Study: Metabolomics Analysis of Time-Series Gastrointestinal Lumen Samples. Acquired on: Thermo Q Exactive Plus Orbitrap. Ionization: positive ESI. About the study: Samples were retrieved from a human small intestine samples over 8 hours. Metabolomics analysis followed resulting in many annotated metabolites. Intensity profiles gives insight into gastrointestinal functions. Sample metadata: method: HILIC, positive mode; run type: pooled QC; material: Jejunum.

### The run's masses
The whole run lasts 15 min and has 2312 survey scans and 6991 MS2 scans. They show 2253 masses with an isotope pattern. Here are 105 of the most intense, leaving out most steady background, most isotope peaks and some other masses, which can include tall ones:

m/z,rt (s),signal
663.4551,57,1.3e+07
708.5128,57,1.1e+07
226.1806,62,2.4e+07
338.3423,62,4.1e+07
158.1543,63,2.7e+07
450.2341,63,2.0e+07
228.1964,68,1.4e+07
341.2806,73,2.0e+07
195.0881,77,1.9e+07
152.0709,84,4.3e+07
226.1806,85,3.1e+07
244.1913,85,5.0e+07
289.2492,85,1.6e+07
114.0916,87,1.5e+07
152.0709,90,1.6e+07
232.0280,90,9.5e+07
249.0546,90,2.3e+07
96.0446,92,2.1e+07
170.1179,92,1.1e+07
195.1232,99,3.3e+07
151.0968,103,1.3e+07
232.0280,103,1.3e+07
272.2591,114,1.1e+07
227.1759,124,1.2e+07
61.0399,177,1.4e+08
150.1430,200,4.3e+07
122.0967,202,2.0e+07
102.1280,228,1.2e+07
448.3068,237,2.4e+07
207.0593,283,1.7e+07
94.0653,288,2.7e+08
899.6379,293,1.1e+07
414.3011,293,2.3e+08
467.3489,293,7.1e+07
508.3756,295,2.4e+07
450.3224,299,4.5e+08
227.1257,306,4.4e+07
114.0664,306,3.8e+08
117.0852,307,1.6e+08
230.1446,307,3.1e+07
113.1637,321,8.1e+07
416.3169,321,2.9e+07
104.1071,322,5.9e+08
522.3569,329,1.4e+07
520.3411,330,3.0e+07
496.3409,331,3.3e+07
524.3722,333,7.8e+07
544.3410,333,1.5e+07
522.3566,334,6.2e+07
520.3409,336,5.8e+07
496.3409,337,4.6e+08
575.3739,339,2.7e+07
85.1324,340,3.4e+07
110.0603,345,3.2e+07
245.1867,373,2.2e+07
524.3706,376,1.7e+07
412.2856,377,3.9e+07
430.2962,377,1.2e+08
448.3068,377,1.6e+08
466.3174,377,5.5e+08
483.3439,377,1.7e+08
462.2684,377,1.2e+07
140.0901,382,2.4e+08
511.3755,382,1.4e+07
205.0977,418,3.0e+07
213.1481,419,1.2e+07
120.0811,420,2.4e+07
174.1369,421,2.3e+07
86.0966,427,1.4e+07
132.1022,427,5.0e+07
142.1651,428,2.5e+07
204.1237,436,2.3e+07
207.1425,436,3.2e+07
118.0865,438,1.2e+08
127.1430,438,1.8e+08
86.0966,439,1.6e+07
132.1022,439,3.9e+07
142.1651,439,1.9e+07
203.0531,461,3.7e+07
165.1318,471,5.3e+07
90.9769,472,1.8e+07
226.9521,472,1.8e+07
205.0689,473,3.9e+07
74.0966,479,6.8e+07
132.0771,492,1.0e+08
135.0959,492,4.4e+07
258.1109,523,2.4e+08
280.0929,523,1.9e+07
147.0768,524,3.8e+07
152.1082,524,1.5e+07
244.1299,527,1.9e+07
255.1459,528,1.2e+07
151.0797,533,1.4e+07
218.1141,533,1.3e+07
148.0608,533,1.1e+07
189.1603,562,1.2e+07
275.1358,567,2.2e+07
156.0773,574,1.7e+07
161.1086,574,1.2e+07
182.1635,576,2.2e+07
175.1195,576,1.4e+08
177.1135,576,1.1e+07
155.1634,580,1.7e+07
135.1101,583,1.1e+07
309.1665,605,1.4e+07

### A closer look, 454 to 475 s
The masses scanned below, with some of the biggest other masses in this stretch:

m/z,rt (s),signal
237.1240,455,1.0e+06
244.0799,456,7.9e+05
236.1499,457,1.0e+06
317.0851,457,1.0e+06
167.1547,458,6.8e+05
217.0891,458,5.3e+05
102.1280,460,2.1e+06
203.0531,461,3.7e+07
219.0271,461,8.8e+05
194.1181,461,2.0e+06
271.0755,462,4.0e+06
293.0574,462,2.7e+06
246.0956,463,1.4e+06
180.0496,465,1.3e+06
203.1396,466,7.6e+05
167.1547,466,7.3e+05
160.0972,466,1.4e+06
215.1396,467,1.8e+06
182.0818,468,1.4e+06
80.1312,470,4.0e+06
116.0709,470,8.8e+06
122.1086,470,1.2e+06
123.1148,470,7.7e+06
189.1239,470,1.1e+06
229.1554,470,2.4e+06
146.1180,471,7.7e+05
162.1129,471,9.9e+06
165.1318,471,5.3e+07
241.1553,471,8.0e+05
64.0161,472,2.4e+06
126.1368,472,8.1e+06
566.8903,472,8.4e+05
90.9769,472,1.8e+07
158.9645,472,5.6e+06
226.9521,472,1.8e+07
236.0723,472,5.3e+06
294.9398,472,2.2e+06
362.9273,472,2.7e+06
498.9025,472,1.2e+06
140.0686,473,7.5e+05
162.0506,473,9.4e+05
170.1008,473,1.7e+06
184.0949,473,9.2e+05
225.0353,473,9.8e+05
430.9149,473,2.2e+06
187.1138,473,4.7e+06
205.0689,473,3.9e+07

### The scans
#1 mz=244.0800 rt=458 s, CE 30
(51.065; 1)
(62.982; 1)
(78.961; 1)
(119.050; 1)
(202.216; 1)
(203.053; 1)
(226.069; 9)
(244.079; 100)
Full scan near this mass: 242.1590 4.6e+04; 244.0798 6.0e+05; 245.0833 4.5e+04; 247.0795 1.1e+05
Likely formula C8H15NO6 ([M+Na]+, ion C8H15NNaO6+). This scan alone may not settle the call.
Fragment ions:
  244.079 C8H15NNaO6+ precursor
  226.069 C8H13NNaO5+ (loss of H2O)
  203.053 C6H12NaO6+ (loss of C2H3N)

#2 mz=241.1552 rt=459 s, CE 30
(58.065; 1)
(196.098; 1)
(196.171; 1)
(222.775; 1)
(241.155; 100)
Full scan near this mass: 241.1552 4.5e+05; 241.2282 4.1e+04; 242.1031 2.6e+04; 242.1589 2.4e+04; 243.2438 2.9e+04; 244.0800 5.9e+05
Likely formula C12H20N2O3 ([M+H]+, ion C12H21N2O3+). This scan alone may not settle the call.
Fragment ions:
  241.155 C12H21N2O3+ precursor
  196.098 C10H14NO3+ (loss of C2H7N)
  58.065 C3H8N+ (loss of C9H13NO3)

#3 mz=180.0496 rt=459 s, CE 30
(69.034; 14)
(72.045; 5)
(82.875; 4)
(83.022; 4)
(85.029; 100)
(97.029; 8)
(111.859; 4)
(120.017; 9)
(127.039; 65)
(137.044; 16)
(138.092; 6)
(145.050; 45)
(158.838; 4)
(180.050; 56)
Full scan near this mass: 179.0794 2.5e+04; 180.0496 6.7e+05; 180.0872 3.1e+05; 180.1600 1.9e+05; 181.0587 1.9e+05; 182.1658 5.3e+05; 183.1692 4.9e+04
Precursor loses HNCO to 137.044. By mass alone: 127.039 C6H7O3+, 69.034 C4H5O+.

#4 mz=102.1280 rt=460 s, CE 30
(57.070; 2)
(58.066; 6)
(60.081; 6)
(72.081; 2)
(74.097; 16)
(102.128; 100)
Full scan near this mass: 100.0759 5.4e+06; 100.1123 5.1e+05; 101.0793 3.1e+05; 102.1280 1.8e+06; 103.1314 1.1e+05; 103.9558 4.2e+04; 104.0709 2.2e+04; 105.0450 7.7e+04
Ion formula C6H16N+; adduct and structure open. Likely class: Organonitrogen compounds.
Fragment ions:
  102.128 C6H16N+ precursor
  74.097 C4H12N+ (loss of C2H4)
  72.081 C4H10N+ (loss of C2H6)
  60.081 C3H10N+ (loss of C3H6)
  58.066 C3H8N+ (loss of C3H8)
  57.070 C4H9+ (loss of C2H7N)

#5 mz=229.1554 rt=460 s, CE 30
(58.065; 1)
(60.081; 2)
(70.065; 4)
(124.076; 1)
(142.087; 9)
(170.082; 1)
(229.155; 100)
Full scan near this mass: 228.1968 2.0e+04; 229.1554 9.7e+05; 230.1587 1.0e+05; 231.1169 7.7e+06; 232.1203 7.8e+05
[M]+ of C11H21N2O3, probably Tmap, CC(C(=O)N1CCCC1C(=O)[O-])[N+](C)(C)C. Likely class: Carboxylic acids and derivatives.
Ranked candidates for C11H20N2O3 [M]+:
  Tmap, CC(C(=O)N1CCCC1C(=O)[O-])[N+](C)(C)C (0.71)
  other (0.29)
Fragment ions:
  229.155 C11H21N2O3+ precursor
  170.082 C8H12NO3+ (loss of C3H9N)
  142.087 C7H12NO2+ (loss of C4H9NO)
  124.076 C7H10NO+ (loss of C4H11NO2)
  70.065 C4H8N+ pyrrolinium (proline/pyrrolidine immonium)
  60.081 C3H10N+ protonated trimethylamine
  58.065 C3H8N+ (loss of C8H13NO3)

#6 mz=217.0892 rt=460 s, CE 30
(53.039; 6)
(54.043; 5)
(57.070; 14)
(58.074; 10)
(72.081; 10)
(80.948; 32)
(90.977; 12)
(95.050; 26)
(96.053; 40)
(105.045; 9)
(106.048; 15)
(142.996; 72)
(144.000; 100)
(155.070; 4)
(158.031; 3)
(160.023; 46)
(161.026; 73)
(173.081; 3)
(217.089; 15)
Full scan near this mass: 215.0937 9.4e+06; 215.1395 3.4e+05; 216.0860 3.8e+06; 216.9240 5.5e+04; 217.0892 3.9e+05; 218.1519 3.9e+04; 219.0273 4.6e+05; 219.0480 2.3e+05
Precursor loses C4H8 to 161.026. By mass alone: 95.050 C6H7O+, 57.070 C4H9+, 53.039 C4H5+.

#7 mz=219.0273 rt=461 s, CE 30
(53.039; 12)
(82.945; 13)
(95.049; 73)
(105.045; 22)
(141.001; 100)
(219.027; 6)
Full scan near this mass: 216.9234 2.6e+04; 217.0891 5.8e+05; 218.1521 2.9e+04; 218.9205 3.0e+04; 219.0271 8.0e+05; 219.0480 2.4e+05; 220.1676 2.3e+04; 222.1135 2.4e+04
By mass alone: 95.049 C6H7O+, 53.039 C4H5+.

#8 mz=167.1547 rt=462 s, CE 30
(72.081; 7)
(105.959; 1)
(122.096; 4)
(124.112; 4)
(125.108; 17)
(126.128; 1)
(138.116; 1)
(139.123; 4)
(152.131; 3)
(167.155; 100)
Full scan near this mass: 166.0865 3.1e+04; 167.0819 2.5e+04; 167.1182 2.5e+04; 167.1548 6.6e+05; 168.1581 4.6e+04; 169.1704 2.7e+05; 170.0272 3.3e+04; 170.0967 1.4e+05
Ion formula C10H19N2+; adduct and structure open.
Fragment ions:
  167.155 C10H19N2+ precursor
  139.123 C8H15N2+ (loss of C2H4)
  126.128 C8H16N+ (loss of C2H3N)
  125.108 C7H13N2+ (loss of C3H6)
  124.112 C8H14N+ (loss of C2H5N)
  122.096 C8H12N+ (loss of C2H7N)
  72.081 C4H10N+ (loss of C6H9N)

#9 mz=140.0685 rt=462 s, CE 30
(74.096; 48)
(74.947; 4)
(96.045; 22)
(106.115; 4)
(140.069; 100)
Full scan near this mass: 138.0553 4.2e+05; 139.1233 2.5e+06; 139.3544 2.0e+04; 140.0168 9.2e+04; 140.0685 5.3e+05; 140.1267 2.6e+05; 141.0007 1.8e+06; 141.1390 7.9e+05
Ion formula C5H11NNaO2+; adduct and structure open. This ion alone may not settle the call.

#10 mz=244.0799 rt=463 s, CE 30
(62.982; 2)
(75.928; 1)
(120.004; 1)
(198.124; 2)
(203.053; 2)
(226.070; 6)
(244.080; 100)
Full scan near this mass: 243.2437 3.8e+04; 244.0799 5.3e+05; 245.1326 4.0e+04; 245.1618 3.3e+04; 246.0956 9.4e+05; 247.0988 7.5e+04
Likely formula C8H15NO6 ([M+Na]+, ion C8H15NNaO6+). This scan alone may not settle the call.
Fragment ions:
  244.080 C8H15NNaO6+ precursor
  226.070 C8H13NNaO5+ (loss of H2O)
  203.053 C6H12NaO6+ (loss of C2H3N)

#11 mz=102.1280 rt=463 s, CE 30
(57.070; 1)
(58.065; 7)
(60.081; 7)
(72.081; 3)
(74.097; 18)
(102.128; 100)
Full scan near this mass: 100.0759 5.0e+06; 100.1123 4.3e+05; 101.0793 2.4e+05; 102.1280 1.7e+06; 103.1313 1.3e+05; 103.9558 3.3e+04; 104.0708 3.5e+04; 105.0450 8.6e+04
Ion formula C6H16N+; adduct and structure open. Likely class: Organonitrogen compounds.
Fragment ions:
  102.128 C6H16N+ precursor
  74.097 C4H12N+ (loss of C2H4)
  72.081 C4H10N+ (loss of C2H6)
  60.081 C3H10N+ (loss of C3H6)
  58.065 C3H8N+ (loss of C3H8)
  57.070 C4H9+ (loss of C2H7N)

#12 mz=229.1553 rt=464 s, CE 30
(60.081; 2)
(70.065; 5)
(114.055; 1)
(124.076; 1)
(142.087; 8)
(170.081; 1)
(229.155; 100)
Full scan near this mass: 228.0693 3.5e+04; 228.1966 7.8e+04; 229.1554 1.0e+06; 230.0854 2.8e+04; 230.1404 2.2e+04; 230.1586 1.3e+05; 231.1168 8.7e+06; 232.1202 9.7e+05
[M]+ of C11H21N2O3, probably Tmap, CC(C(=O)N1CCCC1C(=O)[O-])[N+](C)(C)C. Likely class: Carboxylic acids and derivatives.
Ranked candidates for C11H20N2O3 [M]+:
  Tmap, CC(C(=O)N1CCCC1C(=O)[O-])[N+](C)(C)C (0.71)
  other (0.29)
Fragment ions:
  229.155 C11H21N2O3+ precursor
  170.081 C8H12NO3+ (loss of C3H9N)
  142.087 C7H12NO2+ (loss of C4H9NO)
  124.076 C7H10NO+ (loss of C4H11NO2)
  114.055 C5H8NO2+ (loss of C6H13NO)
  70.065 C4H8N+ pyrrolinium (proline/pyrrolidine immonium)
  60.081 C3H10N+ protonated trimethylamine

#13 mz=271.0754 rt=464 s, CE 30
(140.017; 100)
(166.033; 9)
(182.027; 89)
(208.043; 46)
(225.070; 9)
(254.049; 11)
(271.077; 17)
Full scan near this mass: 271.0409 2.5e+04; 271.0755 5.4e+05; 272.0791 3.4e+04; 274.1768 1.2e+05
[M+H]+ of C11H14N2O4S, probably 3-(Cystein-S-yl)paracetamol, CC(=O)Nc1ccc(O)c(SCC(N)C(=O)O)c1. Likely class: Carboxylic acids and derivatives.
Ranked candidates for C11H14N2O4S [M+H]+:
  3-(Cystein-S-yl)paracetamol, CC(=O)Nc1ccc(O)c(SCC(N)C(=O)O)c1 (0.74)
  CC(=O)Nc1ccc(O)cc1SCC(N)C(=O)O (0.04)
  other (0.22)
Fragment ions:
  271.077 C11H15N2O4S+ precursor
  254.049 C11H12NO4S+ (loss of NH3)
  225.070 C10H13N2O2S+ (loss of CH2O2)
  208.043 C10H10NO2S+ (loss of CH5NO2)
  182.027 C8H8NO2S+ (*Sc1cc(NC(C)=O)ccc1O)
  166.033 C8H8NOS+ (loss of C3H7NO3)
  140.017 C6H6NOS+ (loss of C5H9NO3)

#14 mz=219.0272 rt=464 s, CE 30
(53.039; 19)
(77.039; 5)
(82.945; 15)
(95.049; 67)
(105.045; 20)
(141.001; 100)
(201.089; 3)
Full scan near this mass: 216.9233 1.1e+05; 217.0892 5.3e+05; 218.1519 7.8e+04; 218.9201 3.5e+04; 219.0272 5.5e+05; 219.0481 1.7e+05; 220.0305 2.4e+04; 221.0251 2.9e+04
By mass alone: 95.049 C6H7O+, 53.039 C4H5+.

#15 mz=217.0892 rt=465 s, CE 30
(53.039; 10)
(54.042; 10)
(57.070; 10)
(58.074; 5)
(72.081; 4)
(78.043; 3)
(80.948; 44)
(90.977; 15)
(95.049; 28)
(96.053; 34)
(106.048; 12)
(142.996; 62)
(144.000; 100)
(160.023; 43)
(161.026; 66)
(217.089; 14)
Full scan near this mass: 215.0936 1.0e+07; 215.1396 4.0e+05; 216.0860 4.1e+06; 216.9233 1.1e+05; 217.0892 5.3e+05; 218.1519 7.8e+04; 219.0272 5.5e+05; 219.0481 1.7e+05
Precursor loses C4H8 to 161.026. By mass alone: 95.049 C6H7O+, 57.070 C4H9+, 53.039 C4H5+.

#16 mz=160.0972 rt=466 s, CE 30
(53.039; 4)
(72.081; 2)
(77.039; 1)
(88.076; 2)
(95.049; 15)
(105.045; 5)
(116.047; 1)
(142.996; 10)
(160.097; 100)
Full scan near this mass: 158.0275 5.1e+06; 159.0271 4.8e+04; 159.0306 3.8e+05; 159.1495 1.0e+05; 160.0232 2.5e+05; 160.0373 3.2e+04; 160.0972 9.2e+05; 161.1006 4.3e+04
Tentative composition C7H14NO3+.
Fragment ions:
  160.097 C7H14NO3+ precursor
  95.049 C6H7O+
  88.076 C4H10NO+ (loss of C3H4O2)
  77.039 C6H5+
  72.081 C4H10N+ (loss of C3H4O3)
  53.039 C4H5+ (loss of C3H9NO3)

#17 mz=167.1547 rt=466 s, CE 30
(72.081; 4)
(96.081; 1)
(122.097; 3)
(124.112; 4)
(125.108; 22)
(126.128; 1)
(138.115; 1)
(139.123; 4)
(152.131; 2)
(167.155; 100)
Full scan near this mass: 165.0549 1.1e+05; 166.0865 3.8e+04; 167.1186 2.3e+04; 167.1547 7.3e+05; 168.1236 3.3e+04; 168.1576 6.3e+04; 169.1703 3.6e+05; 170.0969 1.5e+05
Ion formula C10H19N2+; adduct and structure open.
Fragment ions:
  167.155 C10H19N2+ precursor
  139.123 C8H15N2+ (loss of C2H4)
  125.108 C7H13N2+ (loss of C3H6)
  124.112 C8H14N+ (loss of C2H5N)
  122.097 C8H12N+ (loss of C2H7N)
  96.081 C6H10N+ (loss of C4H9N)
  72.081 C4H10N+ (loss of C6H9N)

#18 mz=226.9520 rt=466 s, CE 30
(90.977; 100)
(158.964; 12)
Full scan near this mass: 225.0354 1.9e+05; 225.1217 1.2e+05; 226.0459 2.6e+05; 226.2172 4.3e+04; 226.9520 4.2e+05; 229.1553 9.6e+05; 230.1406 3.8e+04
Likely salt cluster ion.

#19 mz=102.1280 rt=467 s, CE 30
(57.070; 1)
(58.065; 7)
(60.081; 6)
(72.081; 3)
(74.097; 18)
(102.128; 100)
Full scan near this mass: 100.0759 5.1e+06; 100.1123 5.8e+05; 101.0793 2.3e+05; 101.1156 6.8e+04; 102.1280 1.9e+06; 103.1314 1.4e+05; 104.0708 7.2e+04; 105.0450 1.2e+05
Ion formula C6H16N+; adduct and structure open. Likely class: Organonitrogen compounds.
Fragment ions:
  102.128 C6H16N+ precursor
  74.097 C4H12N+ (loss of C2H4)
  72.081 C4H10N+ (loss of C2H6)
  60.081 C3H10N+ (loss of C3H6)
  58.065 C3H8N+ (loss of C3H8)
  57.070 C4H9+ (loss of C2H7N)

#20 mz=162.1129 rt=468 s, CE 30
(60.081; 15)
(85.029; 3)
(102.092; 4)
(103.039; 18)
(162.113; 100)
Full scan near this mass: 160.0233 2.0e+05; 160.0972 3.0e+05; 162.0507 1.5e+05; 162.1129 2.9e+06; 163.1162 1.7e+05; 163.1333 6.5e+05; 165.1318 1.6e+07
Ion formula C7H16NO3+; adduct and structure open.
Fragment ions:
  162.113 C7H16NO3+ precursor
  103.039 C4H7O3+ (loss of C3H9N)
  102.092 C5H12NO+ (loss of C2H4O2)
  85.029 C4H5O2+
  60.081 C3H10N+ (loss of C4H6O3)

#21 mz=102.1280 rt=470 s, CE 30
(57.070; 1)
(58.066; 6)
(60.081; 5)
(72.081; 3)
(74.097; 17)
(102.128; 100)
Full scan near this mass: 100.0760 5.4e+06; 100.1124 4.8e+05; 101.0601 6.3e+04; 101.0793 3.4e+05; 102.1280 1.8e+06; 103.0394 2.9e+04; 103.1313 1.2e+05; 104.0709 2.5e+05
Ion formula C6H16N+; adduct and structure open.
Fragment ions:
  102.128 C6H16N+ precursor
  74.097 C4H12N+ (loss of C2H4)
  72.081 C4H10N+ (loss of C2H6)
  60.081 C3H10N+ (loss of C3H6)
  58.066 C3H8N+ (loss of C3H8)
  57.070 C4H9+ (loss of C2H7N)

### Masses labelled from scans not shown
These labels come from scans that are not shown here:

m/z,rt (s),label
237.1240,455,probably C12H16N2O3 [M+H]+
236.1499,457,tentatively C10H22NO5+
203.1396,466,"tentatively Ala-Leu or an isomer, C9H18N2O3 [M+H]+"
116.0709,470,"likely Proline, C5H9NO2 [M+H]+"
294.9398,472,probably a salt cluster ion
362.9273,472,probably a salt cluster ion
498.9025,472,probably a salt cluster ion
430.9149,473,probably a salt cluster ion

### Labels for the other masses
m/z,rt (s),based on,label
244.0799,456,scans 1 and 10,probably C8H15NO6 [M+Na]+
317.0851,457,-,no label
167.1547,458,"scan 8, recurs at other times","C10H19N2+ (perhaps background, or a peak's tail)"
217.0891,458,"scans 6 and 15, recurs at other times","no label (perhaps background, or a peak's tail)"
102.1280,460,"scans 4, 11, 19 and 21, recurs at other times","C6H16N+ (perhaps background, or a peak's tail)"
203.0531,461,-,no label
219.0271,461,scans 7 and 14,no label
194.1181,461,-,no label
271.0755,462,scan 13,"likely 3-(Cystein-S-yl)paracetamol, C11H14N2O4S [M+H]+"
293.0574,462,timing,probably [M+Na]+ of the molecule that gives 271.0755 (likely 3-(Cystein-S-yl)paracetamol)
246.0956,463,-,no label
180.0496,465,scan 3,no label
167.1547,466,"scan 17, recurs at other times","C10H19N2+ (perhaps background, or a peak's tail)"
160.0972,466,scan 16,tentatively C7H14NO3+
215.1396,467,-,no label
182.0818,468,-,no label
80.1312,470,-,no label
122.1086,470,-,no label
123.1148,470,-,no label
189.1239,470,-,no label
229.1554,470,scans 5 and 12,"likely Tmap, C11H21N2O3 [M]+"
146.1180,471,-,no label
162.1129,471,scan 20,C7H16NO3+
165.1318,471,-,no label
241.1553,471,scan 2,probably C12H20N2O3 [M+H]+
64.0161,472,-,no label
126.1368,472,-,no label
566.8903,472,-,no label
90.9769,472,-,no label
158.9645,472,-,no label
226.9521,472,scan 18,probably a salt cluster ion
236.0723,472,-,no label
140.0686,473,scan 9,probably C5H11NNaO2+
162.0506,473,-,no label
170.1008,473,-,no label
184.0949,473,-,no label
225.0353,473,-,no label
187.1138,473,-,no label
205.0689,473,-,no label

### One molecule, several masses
- At 462 s, 2 masses probably come from one molecule, likely 3-(Cystein-S-yl)paracetamol (C11H14N2O4S): 271.0755 [M+H]+ and 293.0574 [M+Na]+.